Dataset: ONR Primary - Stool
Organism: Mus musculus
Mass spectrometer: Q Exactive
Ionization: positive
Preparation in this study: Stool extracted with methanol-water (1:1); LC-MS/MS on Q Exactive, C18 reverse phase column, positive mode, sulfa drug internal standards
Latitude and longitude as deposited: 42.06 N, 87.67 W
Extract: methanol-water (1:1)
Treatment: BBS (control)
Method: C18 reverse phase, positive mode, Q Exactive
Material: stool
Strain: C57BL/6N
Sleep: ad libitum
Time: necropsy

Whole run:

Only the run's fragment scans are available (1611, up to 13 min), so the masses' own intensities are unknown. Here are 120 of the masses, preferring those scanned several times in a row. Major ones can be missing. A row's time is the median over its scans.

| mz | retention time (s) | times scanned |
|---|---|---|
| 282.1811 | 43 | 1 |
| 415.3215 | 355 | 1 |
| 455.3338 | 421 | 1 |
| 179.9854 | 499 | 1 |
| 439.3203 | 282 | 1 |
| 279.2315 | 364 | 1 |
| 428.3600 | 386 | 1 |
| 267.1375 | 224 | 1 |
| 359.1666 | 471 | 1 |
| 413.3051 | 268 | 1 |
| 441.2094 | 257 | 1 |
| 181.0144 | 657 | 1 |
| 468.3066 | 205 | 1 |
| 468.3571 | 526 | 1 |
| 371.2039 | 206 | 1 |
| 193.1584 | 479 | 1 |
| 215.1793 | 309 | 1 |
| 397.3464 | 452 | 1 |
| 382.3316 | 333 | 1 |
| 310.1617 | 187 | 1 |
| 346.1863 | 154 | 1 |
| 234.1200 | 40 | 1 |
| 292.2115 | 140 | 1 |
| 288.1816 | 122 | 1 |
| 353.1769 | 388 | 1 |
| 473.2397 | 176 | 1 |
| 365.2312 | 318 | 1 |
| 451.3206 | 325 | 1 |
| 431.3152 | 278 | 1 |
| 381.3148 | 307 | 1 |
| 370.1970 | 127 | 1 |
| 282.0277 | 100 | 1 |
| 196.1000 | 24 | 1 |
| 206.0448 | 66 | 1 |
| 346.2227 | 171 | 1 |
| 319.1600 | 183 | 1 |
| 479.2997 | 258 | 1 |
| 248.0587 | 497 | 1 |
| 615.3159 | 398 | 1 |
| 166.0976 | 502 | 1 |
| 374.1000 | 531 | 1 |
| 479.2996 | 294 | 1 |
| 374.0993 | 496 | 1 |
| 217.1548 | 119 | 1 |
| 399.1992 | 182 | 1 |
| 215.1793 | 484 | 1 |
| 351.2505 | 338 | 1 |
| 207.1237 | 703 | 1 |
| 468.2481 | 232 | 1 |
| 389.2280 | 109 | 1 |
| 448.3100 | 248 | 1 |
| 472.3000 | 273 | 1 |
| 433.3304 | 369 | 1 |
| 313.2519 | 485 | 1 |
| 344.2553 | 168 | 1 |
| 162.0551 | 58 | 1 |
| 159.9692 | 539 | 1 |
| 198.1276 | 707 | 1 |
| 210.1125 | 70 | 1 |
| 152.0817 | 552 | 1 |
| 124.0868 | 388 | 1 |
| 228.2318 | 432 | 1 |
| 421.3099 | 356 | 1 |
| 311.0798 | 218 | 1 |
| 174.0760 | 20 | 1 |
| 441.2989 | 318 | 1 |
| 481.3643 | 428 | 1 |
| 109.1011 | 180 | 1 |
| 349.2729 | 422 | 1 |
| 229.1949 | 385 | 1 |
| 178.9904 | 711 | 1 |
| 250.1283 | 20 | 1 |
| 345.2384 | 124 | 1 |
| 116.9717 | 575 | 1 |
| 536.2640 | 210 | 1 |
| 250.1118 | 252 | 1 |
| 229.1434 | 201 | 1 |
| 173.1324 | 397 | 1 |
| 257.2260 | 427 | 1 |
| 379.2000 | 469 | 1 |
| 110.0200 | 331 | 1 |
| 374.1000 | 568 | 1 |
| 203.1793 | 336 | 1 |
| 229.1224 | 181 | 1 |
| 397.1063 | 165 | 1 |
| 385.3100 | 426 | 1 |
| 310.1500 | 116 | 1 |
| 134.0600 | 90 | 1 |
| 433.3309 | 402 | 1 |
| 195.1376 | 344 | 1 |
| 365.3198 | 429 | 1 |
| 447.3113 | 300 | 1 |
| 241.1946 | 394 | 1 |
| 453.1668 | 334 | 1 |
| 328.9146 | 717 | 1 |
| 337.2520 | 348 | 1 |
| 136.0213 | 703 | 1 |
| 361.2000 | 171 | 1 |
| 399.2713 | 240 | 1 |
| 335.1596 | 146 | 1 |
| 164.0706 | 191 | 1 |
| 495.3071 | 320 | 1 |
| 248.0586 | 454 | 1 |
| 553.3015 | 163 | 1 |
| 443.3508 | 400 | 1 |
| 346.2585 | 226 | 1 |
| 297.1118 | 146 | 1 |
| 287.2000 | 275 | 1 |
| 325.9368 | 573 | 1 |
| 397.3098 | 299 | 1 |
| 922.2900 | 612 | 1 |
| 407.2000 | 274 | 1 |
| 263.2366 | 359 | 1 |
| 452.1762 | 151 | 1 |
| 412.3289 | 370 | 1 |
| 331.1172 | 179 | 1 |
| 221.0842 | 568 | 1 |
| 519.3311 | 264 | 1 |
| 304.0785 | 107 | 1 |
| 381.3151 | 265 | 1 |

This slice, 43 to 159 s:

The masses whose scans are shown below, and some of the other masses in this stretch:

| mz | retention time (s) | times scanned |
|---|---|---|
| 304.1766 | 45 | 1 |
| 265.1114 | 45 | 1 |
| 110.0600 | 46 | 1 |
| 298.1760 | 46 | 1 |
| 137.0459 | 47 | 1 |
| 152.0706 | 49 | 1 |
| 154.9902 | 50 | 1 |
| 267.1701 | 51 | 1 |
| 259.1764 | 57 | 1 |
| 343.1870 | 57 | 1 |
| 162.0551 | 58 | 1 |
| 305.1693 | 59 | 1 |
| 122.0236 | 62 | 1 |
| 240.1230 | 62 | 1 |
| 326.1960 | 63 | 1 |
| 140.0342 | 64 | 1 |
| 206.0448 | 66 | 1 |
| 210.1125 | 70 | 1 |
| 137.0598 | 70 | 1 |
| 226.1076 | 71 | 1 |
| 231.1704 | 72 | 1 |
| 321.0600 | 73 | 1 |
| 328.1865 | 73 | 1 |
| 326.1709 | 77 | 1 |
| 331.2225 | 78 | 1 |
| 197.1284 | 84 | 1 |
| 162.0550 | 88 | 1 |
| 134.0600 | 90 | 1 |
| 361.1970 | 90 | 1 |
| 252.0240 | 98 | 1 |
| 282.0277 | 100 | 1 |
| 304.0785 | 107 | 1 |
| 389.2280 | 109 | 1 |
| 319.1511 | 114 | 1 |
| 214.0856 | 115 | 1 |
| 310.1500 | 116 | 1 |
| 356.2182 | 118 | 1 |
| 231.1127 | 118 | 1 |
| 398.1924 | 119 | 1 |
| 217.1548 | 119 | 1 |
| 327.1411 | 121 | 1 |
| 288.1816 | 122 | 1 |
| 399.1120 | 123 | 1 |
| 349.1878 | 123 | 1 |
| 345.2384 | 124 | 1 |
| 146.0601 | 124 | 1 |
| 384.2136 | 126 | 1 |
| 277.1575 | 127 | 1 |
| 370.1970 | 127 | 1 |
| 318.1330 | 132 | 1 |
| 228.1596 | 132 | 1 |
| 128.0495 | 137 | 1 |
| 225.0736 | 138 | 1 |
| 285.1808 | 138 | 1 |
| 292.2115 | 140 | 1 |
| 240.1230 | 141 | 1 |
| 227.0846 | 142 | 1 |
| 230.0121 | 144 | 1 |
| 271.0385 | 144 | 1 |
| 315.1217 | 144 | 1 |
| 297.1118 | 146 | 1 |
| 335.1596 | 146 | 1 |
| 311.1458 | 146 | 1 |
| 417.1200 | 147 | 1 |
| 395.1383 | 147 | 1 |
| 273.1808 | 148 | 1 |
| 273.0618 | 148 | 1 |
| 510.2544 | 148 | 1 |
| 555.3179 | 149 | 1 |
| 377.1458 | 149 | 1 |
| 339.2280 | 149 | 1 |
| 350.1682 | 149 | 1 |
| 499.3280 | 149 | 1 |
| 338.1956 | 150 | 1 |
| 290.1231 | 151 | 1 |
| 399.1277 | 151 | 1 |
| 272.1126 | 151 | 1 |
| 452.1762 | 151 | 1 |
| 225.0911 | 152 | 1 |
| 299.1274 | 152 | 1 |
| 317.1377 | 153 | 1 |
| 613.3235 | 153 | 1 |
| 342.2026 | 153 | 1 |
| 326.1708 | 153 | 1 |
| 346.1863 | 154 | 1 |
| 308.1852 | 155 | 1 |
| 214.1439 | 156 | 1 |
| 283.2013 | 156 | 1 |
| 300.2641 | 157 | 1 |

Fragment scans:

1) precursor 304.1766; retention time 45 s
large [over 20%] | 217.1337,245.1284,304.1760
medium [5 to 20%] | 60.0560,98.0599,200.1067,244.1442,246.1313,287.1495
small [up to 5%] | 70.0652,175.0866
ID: Likely N=C(N)NCCCC1NC(=O)C(Cc2ccccc2)NC1=O or a close isomer (C15H21N5O2, [M+H]+). Estimated probability 0.76. Class: Carboxylic acids and derivatives.
Assigned peaks: 98.0599 C5H8NO+; 175.0866 C10H11N2O+; 200.1067 C13H14NO+; 217.1337 C13H17N2O+ loss of C2H5N3O; 244.1442 C14H18N3O+ loss of CH4N2O; 245.1284 C14H17N2O2+ loss of CH5N3; 287.1495 C15H19N4O2+ loss of NH3; 304.1760 precursor

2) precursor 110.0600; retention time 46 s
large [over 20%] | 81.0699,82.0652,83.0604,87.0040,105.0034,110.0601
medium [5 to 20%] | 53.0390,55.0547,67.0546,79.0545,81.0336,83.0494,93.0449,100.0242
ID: The ion is C6H8NO+.

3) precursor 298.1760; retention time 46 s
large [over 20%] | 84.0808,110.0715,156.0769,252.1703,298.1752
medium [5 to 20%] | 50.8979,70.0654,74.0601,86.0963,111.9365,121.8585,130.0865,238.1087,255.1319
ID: Likely formula C14H23N3O4 ([M+H]+, ion C14H24N3O4+). Estimated probability 0.78. Class: Carboxylic acids and derivatives.
Assigned peaks: 70.0654 C4H8N+; 74.0601 C3H8NO+; 84.0808 C5H10N+; 86.0963 C5H12N+; 110.0715 C5H8N3+; 130.0865 C6H12NO2+; 156.0769 C6H10N3O2+; 252.1703 C13H22N3O2+ loss of CH2O2; 298.1752 precursor
Possible structures for C14H23N3O4 [M+H]+ (probability): 0.04 CCCCCC(O)CC(=O)NC(Cc1cnc[nH]1)C(=O)O (in silico); 0.03 CCCCCCC(O)C(=O)NC(Cc1cnc[nH]1)C(=O)O (in silico); 0.03 O=C(CCCCCCCO)NC(Cc1cnc[nH]1)C(=O)O (in silico); 0.90 not listed

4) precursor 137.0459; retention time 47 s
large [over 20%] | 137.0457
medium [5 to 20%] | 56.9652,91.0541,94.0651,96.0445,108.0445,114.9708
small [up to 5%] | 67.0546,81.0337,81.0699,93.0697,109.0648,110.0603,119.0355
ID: Likely formula C5H4N4O ([M+H]+, ion C5H5N4O+).

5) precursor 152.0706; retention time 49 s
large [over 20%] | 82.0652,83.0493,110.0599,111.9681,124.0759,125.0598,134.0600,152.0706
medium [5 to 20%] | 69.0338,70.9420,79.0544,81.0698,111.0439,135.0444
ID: The ion is C8H10NO2+. This scan alone may not settle the call. Estimated probability 0.96.
Assigned peaks: 69.0338 C4H5O+ loss of C4H5NO; 79.0544 C6H7+ loss of C2H3NO2; 81.0698 C6H9+ loss of C2HNO2; 82.0652 C5H8N+ loss of C3H2O2; 83.0493 C5H7O+ loss of C3H3NO; 110.0599 C6H8NO+ loss of C2H2O; 111.0439 C6H7O2+ loss of C2H3N; 124.0759 C7H10NO+ loss of CO; 125.0598 C7H9O2+ loss of HCN; 134.0600 C8H8NO+ loss of H2O; 135.0444 C8H7O2+ loss of NH3; 152.0706 precursor

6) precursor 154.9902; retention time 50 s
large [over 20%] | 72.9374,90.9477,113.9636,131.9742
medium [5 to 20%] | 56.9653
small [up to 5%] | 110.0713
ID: Reads as inorganic or metal-containing ion. Estimated probability 0.80.

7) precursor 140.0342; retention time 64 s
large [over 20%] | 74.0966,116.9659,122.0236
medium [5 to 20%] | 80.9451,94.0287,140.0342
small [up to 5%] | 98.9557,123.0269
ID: Likely formula C6H5NO3 ([M+H]+, ion C6H6NO3+). Estimated probability 0.92.
Assigned peaks: 94.0287 C5H4NO+ loss of CH2O2; 122.0236 C6H4NO2+ loss of H2O; 140.0342 precursor
Possible structures for C6H5NO3 [M+H]+ (probability): 0.06 2-hydroxy-2H-pyridine-5-carboxylic acid, O=C(O)C1=C=NC(O)C=C1; 0.05 5-formyl-1H-pyrrole-2-carboxylic acid, O=Cc1ccc(C(=O)O)[nH]1; 0.89 not listed

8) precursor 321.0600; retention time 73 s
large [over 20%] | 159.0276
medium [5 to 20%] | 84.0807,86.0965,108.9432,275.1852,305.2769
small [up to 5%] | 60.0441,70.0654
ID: Small ions: 86.0965 C5H12N+, 84.0807 C5H10N+. No confident formula. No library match.

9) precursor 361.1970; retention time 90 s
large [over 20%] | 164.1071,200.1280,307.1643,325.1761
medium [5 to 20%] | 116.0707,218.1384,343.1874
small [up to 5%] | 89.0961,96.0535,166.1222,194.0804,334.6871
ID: Likely formula C16H28N2O7 ([M+H]+, ion C16H29N2O7+). Estimated probability 0.77. Class: Carboxylic acids and derivatives.
Assigned peaks: 116.0707 C5H10NO2+; 164.1071 C10H14NO+; 166.1222 C10H16NO+; 194.0804 C10H12NO3+; 200.1280 C10H18NO3+; 218.1384 C10H20NO4+; 307.1643 C16H23N2O4+ loss of 3 H2O; 325.1761 C16H25N2O5+ loss of 2 H2O; 343.1874 C16H27N2O6+ loss of H2O

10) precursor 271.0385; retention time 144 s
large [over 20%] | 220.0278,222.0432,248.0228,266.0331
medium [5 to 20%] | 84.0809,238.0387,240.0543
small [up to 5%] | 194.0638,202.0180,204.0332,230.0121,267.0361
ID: Reads as metal adduct ion. Estimated probability 0.66.

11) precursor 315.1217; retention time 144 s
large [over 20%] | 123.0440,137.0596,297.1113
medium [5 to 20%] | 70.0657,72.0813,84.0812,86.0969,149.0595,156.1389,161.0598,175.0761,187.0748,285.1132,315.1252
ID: Likely formula C18H18O5 ([M+H]+, ion C18H19O5+). Estimated probability 0.75.
Assigned peaks: 123.0440 C7H7O2+; 137.0596 C8H9O2+; 149.0595 C9H9O2+; 161.0598 C10H9O2+; 175.0761 C11H11O2+; 187.0748 C12H11O2+; 285.1132 C17H17O4+ loss of CH2O; 297.1113 C18H17O4+ loss of H2O; 315.1252 precursor

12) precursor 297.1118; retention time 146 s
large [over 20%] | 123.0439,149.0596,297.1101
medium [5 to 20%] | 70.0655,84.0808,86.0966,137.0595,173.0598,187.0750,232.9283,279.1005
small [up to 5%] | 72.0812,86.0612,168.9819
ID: Comes out with scan 11, and the two masses fit one molecule, C18H18O5, as [M+H]+ there and [M+H-H2O]+ here. Going by this scan only: Small ions: 123.0439 C7H7O2+, 86.0966 C5H12N+, 84.0808 C5H10N+, 70.0655 C4H8N+. No confident formula. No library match.

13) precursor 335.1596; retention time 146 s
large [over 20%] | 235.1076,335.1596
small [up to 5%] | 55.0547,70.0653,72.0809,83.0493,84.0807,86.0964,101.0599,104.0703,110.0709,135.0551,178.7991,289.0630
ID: Likely formula C17H22N2O5 ([M+H]+, ion C17H23N2O5+). This scan alone may not settle the call. Estimated probability 0.70.
Assigned peaks: 55.0547 C4H7+; 70.0653 C4H8N+; 72.0809 C4H10N+; 83.0493 C5H7O+; 84.0807 C5H10N+; 86.0964 C5H12N+; 101.0599 C5H9O2+; 104.0703 C4H10NO2+; 135.0551 C7H7N2O+; 235.1076 C12H15N2O3+; 335.1596 precursor

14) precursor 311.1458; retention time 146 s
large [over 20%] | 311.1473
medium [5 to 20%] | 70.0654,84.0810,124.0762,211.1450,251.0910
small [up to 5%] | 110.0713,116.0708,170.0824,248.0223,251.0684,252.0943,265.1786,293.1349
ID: Tentatively histidine, NC(Cc1c[nH]cn1)C(=O)O (C6H9N3O2, [2M+H]+). Another ion of the same compound would help confirm this. Estimated probability 0.63.
Assigned peaks: 70.0654 C4H8N+; 84.0810 C5H10N+; 110.0713 C5H8N3+; 116.0708 C5H10NO2+; 124.0762 C7H10NO+; 251.0910 C11H13N3O4+•; 293.1349 C12H17N6O3+ loss of H2O; 311.1473 precursor

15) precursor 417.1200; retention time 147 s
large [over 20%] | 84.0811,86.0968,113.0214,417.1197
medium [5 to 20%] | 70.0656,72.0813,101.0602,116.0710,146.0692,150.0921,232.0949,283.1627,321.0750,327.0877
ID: Likely formula C17H22N4O5S ([M+Na]+, ion C17H22N4NaO5S+). Estimated probability 0.85. Class: Benzene and substituted derivatives. Another ion of the same compound would help confirm this.
Assigned peaks: 70.0656 C4H8N+; 72.0813 C4H10N+; 84.0811 C5H10N+; 86.0968 C5H12N+; 101.0602 C5H9O2+; 113.0214 C3H6NaO3+; 116.0710 C5H10NO2+; 146.0692 C6H9N3Na+; 150.0921 C9H12NO+; 232.0949 C11H15NNaO3+; 321.0750 C12H16N3NaO4S+•; 327.0877 C14H16N4NaO2S+ loss of C3H6O3; 417.1197 precursor

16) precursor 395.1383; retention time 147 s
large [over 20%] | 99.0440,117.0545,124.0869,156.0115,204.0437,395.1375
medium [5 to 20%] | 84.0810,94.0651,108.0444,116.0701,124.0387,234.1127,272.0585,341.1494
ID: Appears at about the same time as scan 15, and together they fit one molecule, C17H22N4O5S, as [M+Na]+ there and [M+H]+ here. So this ion is probably C17H23N4O5S+.
Assigned peaks: 84.0810 C5H10N+; 94.0651 C6H8N+; 99.0440 C5H7O2+; 108.0444 C6H6NO+; 116.0701 C5H10NO2+; 117.0545 C5H9O3+; 124.0387 C6H6NO2+; 124.0869 C6H10N3+; 156.0115 C6H6NO2S+; 234.1127 C13H16NO3+; 272.0585 C11H14NO5S+; 395.1375 precursor

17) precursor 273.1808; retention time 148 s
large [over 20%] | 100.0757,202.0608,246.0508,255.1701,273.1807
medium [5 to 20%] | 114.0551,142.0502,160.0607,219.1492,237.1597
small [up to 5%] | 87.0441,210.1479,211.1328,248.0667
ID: Ion formula probably C13H25N2O4+. This scan alone may not settle the call. Estimated probability 0.86.
Assigned peaks: 87.0441 C4H7O2+; 100.0757 C5H10NO+; 114.0551 C5H8NO2+; 142.0502 C6H8NO3+; 160.0607 C6H10NO4+; 210.1479 C12H20NO2+ loss of CH5NO2; 211.1328 C12H19O3+ loss of CH6N2O; 219.1492 C13H19N2O+ loss of 3 H2O; 237.1597 C13H21N2O2+ loss of 2 H2O; 255.1701 C13H23N2O3+ loss of H2O; 273.1807 precursor

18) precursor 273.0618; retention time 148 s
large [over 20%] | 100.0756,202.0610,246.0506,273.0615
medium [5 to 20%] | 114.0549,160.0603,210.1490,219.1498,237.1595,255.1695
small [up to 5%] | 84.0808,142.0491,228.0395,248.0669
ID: Ion formula probably C12H9N4O4+.

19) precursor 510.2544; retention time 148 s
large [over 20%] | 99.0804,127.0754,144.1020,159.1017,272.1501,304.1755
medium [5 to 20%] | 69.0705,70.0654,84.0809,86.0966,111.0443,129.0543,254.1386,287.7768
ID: Ion formula probably C21H37N5NaO8+. Another ion of the same compound would help confirm this. Estimated probability 0.58.
Assigned peaks: 69.0705 C5H9+; 70.0654 C4H8N+; 84.0809 C5H10N+; 86.0966 C5H12N+; 99.0804 C6H11O+; 111.0443 C6H7O2+; 127.0754 C7H11O2+; 129.0543 C6H9O3+; 144.1020 C7H14NO2+; 159.1017 C8H15O3+

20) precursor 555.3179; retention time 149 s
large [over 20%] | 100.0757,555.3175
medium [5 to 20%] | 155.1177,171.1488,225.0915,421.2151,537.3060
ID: Ion formula probably C30H43N4O6+. This scan alone may not settle the call. Estimated probability 0.69.
Assigned peaks: 100.0757 C5H10NO+; 155.1177 C8H15N2O+; 171.1488 C9H19N2O+; 225.0915 C15H13O2+; 537.3060 C30H41N4O5+ loss of H2O; 555.3175 precursor

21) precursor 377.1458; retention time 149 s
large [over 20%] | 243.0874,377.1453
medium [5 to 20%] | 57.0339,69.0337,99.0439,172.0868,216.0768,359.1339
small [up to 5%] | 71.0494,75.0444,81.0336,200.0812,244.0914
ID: Level 2: Riboflavin | C17H20N4O6 | [M+H]+ | c1(C)cc2c(cc1C)nc1c(=O)[nH]c(=O)nc-1n2CC(O)C(O)C(O)CO. (Organoheterocyclic compounds / Pteridines and derivatives).
Assigned peaks: 57.0339 C3H5O+; 69.0337 C4H5O+; 71.0494 C4H7O+; 75.0444 C3H7O2+; 81.0336 C5H5O+; 99.0439 C5H7O2+; 172.0868 C10H10N3+; 200.0812 C11H10N3O+; 216.0768 C11H10N3O2+; 243.0874 C12H11N4O2+; 359.1339 C17H19N4O5+ loss of H2O; 377.1453 precursor

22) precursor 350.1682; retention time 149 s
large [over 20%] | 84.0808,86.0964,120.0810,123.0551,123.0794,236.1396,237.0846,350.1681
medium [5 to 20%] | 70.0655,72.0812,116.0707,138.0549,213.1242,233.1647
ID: Likely formula C15H25N3O5 ([M+Na]+, ion C15H25N3NaO5+). Estimated probability 0.85.
Assigned peaks: 70.0655 C4H8N+; 72.0812 C4H10N+; 84.0808 C5H10N+; 86.0964 C5H12N+; 116.0707 C5H10NO2+; 120.0810 C8H10N+; 123.0551 C6H7N2O+; 123.0794 C6H9N3+•; 138.0549 C7H8NO2+; 233.1647 C14H21N2O+; 236.1396 C12H18N3O2+; 237.0846 C9H14N2NaO4+; 350.1681 precursor

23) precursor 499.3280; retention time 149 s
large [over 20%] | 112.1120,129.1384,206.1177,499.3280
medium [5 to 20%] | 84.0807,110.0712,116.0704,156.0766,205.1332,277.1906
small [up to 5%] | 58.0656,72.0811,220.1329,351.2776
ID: Tentatively O=C(CCc1ccccc1O)NCCCNCCCCNCCCNC(=O)CCc1ccccc1O or a related isomer (C28H42N4O4, [M+H]+). Estimated probability 0.51. Class: Phenols.
Assigned peaks: 58.0656 C3H8N+; 72.0811 C4H10N+; 84.0807 C5H10N+; 110.0712 C5H8N3+; 112.1120 C7H14N+; 116.0704 C5H10NO2+; 129.1384 C7H17N2+; 156.0766 C6H10N3O2+; 205.1332 C12H17N2O+; 206.1177 C12H16NO2+; 220.1329 C13H18NO2+; 277.1906 C16H25N2O2+; 499.3280 precursor
Possible structures for C28H42N4O4 [M+H]+ (probability): 0.17 O=C(CCc1ccccc1O)NCCCNCCCCNCCCNC(=O)CCc1ccccc1O; 0.07 NCCCNCCCCN(CCCNC(=O)CCc1ccc(O)cc1)C(=O)CCc1ccc(O)cc1 (in silico); 0.04 O=C(CCc1ccc(O)cc1)NCCCNCCCCNCCCNC(=O)CCc1ccc(O)cc1; 0.72 not listed

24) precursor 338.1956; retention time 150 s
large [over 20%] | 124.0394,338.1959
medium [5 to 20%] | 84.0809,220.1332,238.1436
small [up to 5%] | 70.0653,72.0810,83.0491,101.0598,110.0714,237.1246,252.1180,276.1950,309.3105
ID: Ion formula probably C18H28NO5+. This scan alone may not settle the call. Estimated probability 0.69.
Assigned peaks: 70.0653 C4H8N+; 72.0810 C4H10N+; 83.0491 C5H7O+; 84.0809 C5H10N+; 101.0598 C5H9O2+; 124.0394 C6H6NO2+; 220.1332 C13H18NO2+; 238.1436 C13H20NO3+; 276.1950 C17H26NO2+ loss of CH2O3; 338.1959 precursor
Possible structures for C18H27NO5 [M+H]+ (probability): 0.14 Neosarranicine, CC=C(C)C(=O)OC1CCN2CCC(COC(=O)C(=CC)CO)C12; 0.06 3,6-tigloyloxy-7-hydroxytropane, CC=C(C)C(=O)OC1CC2C(O)C(OC(=O)C(C)=CC)C(C1)N2C; 0.80 not listed

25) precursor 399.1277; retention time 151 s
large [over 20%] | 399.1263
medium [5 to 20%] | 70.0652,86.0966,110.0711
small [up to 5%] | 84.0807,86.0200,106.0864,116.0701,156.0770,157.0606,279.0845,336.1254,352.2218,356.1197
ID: Comes out with scan 21, and together they fit one molecule, C17H20N4O6, as [M+H]+ there and [M+Na]+ here. [M+Na]+ of C17H20N4O6, probably Riboflavin, Cc1cc2nc3c(=O)[nH]c(=O)nc-3n(CC(O)C(O)C(O)CO)c2cc1C. Estimated probability 0.72.
Assigned peaks: 70.0652 C4H8N+; 84.0807 C5H10N+; 86.0966 C5H12N+; 106.0864 C4H12NO2+; 110.0711 C5H8N3+; 116.0701 C5H10NO2+; 156.0770 C6H10N3O2+; 157.0606 C6H9N2O3+; 399.1263 precursor
Possible structures for C17H20N4O6 [M+Na]+ (probability): 0.72 Riboflavin, Cc1cc2nc3c(=O)[nH]c(=O)nc-3n(CC(O)C(O)C(O)CO)c2cc1C; 0.28 not listed

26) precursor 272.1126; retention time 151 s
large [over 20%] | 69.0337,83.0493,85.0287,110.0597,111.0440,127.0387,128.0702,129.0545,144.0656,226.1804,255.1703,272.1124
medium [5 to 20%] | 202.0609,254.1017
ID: The ion is C12H18NO6+. Estimated probability 0.98.
Assigned peaks: 69.0337 C4H5O+; 83.0493 C5H7O+; 85.0287 C4H5O2+; 110.0597 C6H8NO+; 111.0440 C6H7O2+; 127.0387 C6H7O3+; 128.0702 C6H10NO2+; 129.0545 C6H9O3+; 144.0656 C6H10NO3+; 254.1017 C12H16NO5+ loss of H2O; 272.1124 precursor

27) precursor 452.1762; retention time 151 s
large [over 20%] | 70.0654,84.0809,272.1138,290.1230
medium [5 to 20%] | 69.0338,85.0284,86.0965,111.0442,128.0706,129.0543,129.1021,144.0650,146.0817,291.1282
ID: The ion is C18H30NO12+. Estimated probability 0.94.
Assigned peaks: 69.0338 C4H5O+; 70.0654 C4H8N+; 84.0809 C5H10N+; 85.0284 C4H5O2+; 86.0965 C5H12N+; 111.0442 C6H7O2+; 128.0706 C6H10NO2+; 129.0543 C6H9O3+; 144.0650 C6H10NO3+; 146.0817 C6H12NO3+; 272.1138 C12H18NO6+; 290.1230 C12H20NO7+

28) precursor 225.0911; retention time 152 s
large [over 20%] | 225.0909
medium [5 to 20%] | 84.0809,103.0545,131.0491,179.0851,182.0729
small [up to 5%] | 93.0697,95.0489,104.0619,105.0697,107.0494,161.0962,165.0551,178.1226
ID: Precursor loses CH2O2 to 179.0851. Small ions: 107.0494 C7H7O+, 105.0697 C8H9+, 103.0545 C8H7+, 93.0697 C7H9+, 84.0809 C5H10N+. No confident formula. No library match.

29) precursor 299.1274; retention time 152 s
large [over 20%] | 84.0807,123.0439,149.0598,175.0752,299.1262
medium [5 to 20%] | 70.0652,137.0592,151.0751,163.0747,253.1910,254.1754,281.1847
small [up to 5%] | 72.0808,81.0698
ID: Small ions: 123.0439 C7H7O2+, 84.0807 C5H10N+, 70.0652 C4H8N+. No confident formula. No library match.

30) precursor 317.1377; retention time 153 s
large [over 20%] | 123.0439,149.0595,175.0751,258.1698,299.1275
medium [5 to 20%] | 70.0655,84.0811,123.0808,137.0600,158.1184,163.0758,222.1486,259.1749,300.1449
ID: Precursor loses H2O to 299.1275. Small ions: 137.0600 C8H9O2+, 123.0808 C8H11O+, 123.0439 C7H7O2+, 84.0811 C5H10N+, 70.0655 C4H8N+. No confident formula. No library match.

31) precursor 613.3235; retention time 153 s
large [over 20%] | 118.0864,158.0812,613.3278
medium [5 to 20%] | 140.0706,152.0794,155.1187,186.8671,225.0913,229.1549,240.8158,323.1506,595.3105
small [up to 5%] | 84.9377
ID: Small ions: 158.0812 C7H12NO3+, 140.0706 C7H10NO2+, 118.0864 C5H12NO2+. Candidate ion formulas, none certain: C32H45N4O8+, score 0.09. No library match.

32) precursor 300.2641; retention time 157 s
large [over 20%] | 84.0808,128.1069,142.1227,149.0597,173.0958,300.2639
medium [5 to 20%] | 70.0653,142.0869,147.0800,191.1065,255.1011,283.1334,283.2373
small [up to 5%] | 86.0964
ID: Candidate ion formulas, none certain: C16H34N3O2+, score 0.83. If right, neutral C16H33N3O2, [M+H]+. Under C16H34N3O2+: assigned product ions: 283.2373 C16H31N2O2+, 149.0597 C9H9O2+, 147.0800 C10H11O+, 142.1227 C8H16NO+, 142.0869 C7H12NO2+, 128.1069 C7H14NO+, 86.0964 C5H12N+, 84.0808 C5H10N+, 70.0653 C4H8N+. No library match.

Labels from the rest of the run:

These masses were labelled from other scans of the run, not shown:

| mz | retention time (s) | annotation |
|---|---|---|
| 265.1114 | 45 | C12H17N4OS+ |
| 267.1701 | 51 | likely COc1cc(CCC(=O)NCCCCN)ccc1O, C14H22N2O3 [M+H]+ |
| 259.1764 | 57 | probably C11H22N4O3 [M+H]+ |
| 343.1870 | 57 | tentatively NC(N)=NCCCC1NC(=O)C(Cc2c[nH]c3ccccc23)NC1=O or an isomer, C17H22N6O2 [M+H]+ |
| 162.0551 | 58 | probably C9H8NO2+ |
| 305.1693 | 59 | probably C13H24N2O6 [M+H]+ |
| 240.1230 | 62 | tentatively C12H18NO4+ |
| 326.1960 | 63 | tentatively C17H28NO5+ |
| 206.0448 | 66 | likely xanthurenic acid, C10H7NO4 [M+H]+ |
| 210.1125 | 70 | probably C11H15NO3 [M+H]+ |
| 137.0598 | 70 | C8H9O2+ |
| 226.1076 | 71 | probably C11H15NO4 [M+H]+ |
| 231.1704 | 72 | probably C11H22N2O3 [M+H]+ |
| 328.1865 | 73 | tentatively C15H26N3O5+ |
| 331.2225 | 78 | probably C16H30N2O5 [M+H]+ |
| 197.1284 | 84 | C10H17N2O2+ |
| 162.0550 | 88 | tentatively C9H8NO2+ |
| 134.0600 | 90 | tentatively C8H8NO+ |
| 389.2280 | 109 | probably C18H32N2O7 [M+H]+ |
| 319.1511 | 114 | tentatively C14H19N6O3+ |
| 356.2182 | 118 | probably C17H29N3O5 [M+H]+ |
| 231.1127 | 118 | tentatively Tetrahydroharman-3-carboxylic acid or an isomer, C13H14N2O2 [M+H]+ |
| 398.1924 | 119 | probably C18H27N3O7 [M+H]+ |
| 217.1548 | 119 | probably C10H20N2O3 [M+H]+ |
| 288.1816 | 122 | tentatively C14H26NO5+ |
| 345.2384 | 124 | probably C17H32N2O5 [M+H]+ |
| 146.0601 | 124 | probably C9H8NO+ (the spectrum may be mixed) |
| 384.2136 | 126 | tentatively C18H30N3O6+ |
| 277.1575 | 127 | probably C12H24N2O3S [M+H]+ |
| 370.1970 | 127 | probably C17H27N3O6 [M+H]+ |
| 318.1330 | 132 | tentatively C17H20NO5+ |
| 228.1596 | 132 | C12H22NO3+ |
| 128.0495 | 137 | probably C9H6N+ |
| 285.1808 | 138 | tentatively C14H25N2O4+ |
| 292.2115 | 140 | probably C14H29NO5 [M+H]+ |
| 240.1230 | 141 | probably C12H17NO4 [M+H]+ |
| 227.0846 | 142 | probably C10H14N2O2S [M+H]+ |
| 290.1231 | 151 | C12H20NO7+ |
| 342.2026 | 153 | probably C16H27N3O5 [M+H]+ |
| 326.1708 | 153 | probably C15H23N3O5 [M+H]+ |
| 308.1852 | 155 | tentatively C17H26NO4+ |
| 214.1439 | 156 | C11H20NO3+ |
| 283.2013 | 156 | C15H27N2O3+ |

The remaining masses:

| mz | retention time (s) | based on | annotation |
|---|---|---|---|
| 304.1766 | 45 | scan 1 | likely N=C(N)NCCCC1NC(=O)C(Cc2ccccc2)NC1=O or an isomer, C15H21N5O2 [M+H]+ |
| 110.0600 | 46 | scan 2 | probably C6H8NO+ |
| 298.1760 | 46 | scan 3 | probably C14H23N3O4 [M+H]+ |
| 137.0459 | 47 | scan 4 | probably C5H4N4O [M+H]+ |
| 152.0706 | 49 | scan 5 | probably C8H10NO2+ |
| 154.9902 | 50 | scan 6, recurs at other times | probably an inorganic or metal-containing ion (perhaps background, or a peak's tail) |
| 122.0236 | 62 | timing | probably [M+H-H2O]+ of the molecule that gives 140.0342 (C6H5NO3) |
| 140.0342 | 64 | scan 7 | probably C6H5NO3 [M+H]+ |
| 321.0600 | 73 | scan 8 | no label |
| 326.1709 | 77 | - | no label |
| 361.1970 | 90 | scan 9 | probably C16H28N2O7 [M+H]+ |
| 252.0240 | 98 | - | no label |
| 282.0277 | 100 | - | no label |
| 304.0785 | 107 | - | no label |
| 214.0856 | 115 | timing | probably [M+H-NH3]+ of the molecule that gives 231.1127 (tentatively Tetrahydroharman-3-carboxylic acid or an isomer) |
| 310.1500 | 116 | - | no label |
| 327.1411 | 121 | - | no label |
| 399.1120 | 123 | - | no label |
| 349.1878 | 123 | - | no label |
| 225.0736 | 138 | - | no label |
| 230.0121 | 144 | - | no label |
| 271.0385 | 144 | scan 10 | probably a metal adduct ion |
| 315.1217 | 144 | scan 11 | probably C18H18O5 [M+H]+ |
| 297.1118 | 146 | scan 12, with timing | probably [M+H-H2O]+ of the molecule that gives 315.1217 (C18H18O5) |
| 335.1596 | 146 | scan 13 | probably C17H22N2O5 [M+H]+ |
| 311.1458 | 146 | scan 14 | tentatively histidine, C6H9N3O2 [2M+H]+ |
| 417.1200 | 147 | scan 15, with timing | probably [M+Na]+ of the molecule that gives 395.1383 (C17H22N4O5S) |
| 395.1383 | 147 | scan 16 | probably C17H22N4O5S [M+H]+ |
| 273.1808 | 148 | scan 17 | tentatively C13H25N2O4+ |
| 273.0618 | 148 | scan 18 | tentatively C12H9N4O4+ |
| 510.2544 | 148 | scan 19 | tentatively C21H37N5NaO8+ |
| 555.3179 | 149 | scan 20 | tentatively C30H43N4O6+ |
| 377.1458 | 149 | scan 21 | putatively Riboflavin, C17H20N4O6 [M+H]+ |
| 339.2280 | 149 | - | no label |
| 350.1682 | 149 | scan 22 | probably C15H25N3O5 [M+Na]+ |
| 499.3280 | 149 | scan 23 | tentatively O=C(CCc1ccccc1O)NCCCNCCCCNCCCNC(=O)CCc1ccccc1O or an isomer, C28H42N4O4 [M+H]+ |
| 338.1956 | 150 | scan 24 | tentatively C18H28NO5+ |
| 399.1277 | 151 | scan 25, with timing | probably [M+Na]+ of the molecule that gives 377.1458 (putatively Riboflavin) |
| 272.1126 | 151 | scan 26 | C12H18NO6+ |
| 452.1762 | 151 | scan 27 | C18H30NO12+ |
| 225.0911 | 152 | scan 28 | no label |
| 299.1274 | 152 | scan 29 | no label |
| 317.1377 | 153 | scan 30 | no label |
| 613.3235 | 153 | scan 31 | no label |
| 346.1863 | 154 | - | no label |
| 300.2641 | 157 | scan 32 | no label |

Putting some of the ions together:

- At 64 s, 2 masses probably come from one molecule, C6H5NO3: 140.0342 [M+H]+ and 122.0236 [M+H-H2O]+.
- At 118 s, 2 masses probably come from one molecule, tentatively Tetrahydroharman-3-carboxylic acid or an isomer (C13H14N2O2): 231.1127 [M+H]+ and 214.0856 [M+H-NH3]+.
- At 144 s, 2 masses probably come from one molecule, C18H18O5: 315.1217 [M+H]+ and 297.1118 [M+H-H2O]+.
- At 147 s, 2 masses probably come from one molecule, C17H22N4O5S: 395.1383 [M+H]+ and 417.1200 [M+Na]+.
- At 149 s, 2 masses probably come from one molecule, putatively Riboflavin (C17H20N4O6): 377.1458 [M+H]+ and 399.1277 [M+Na]+.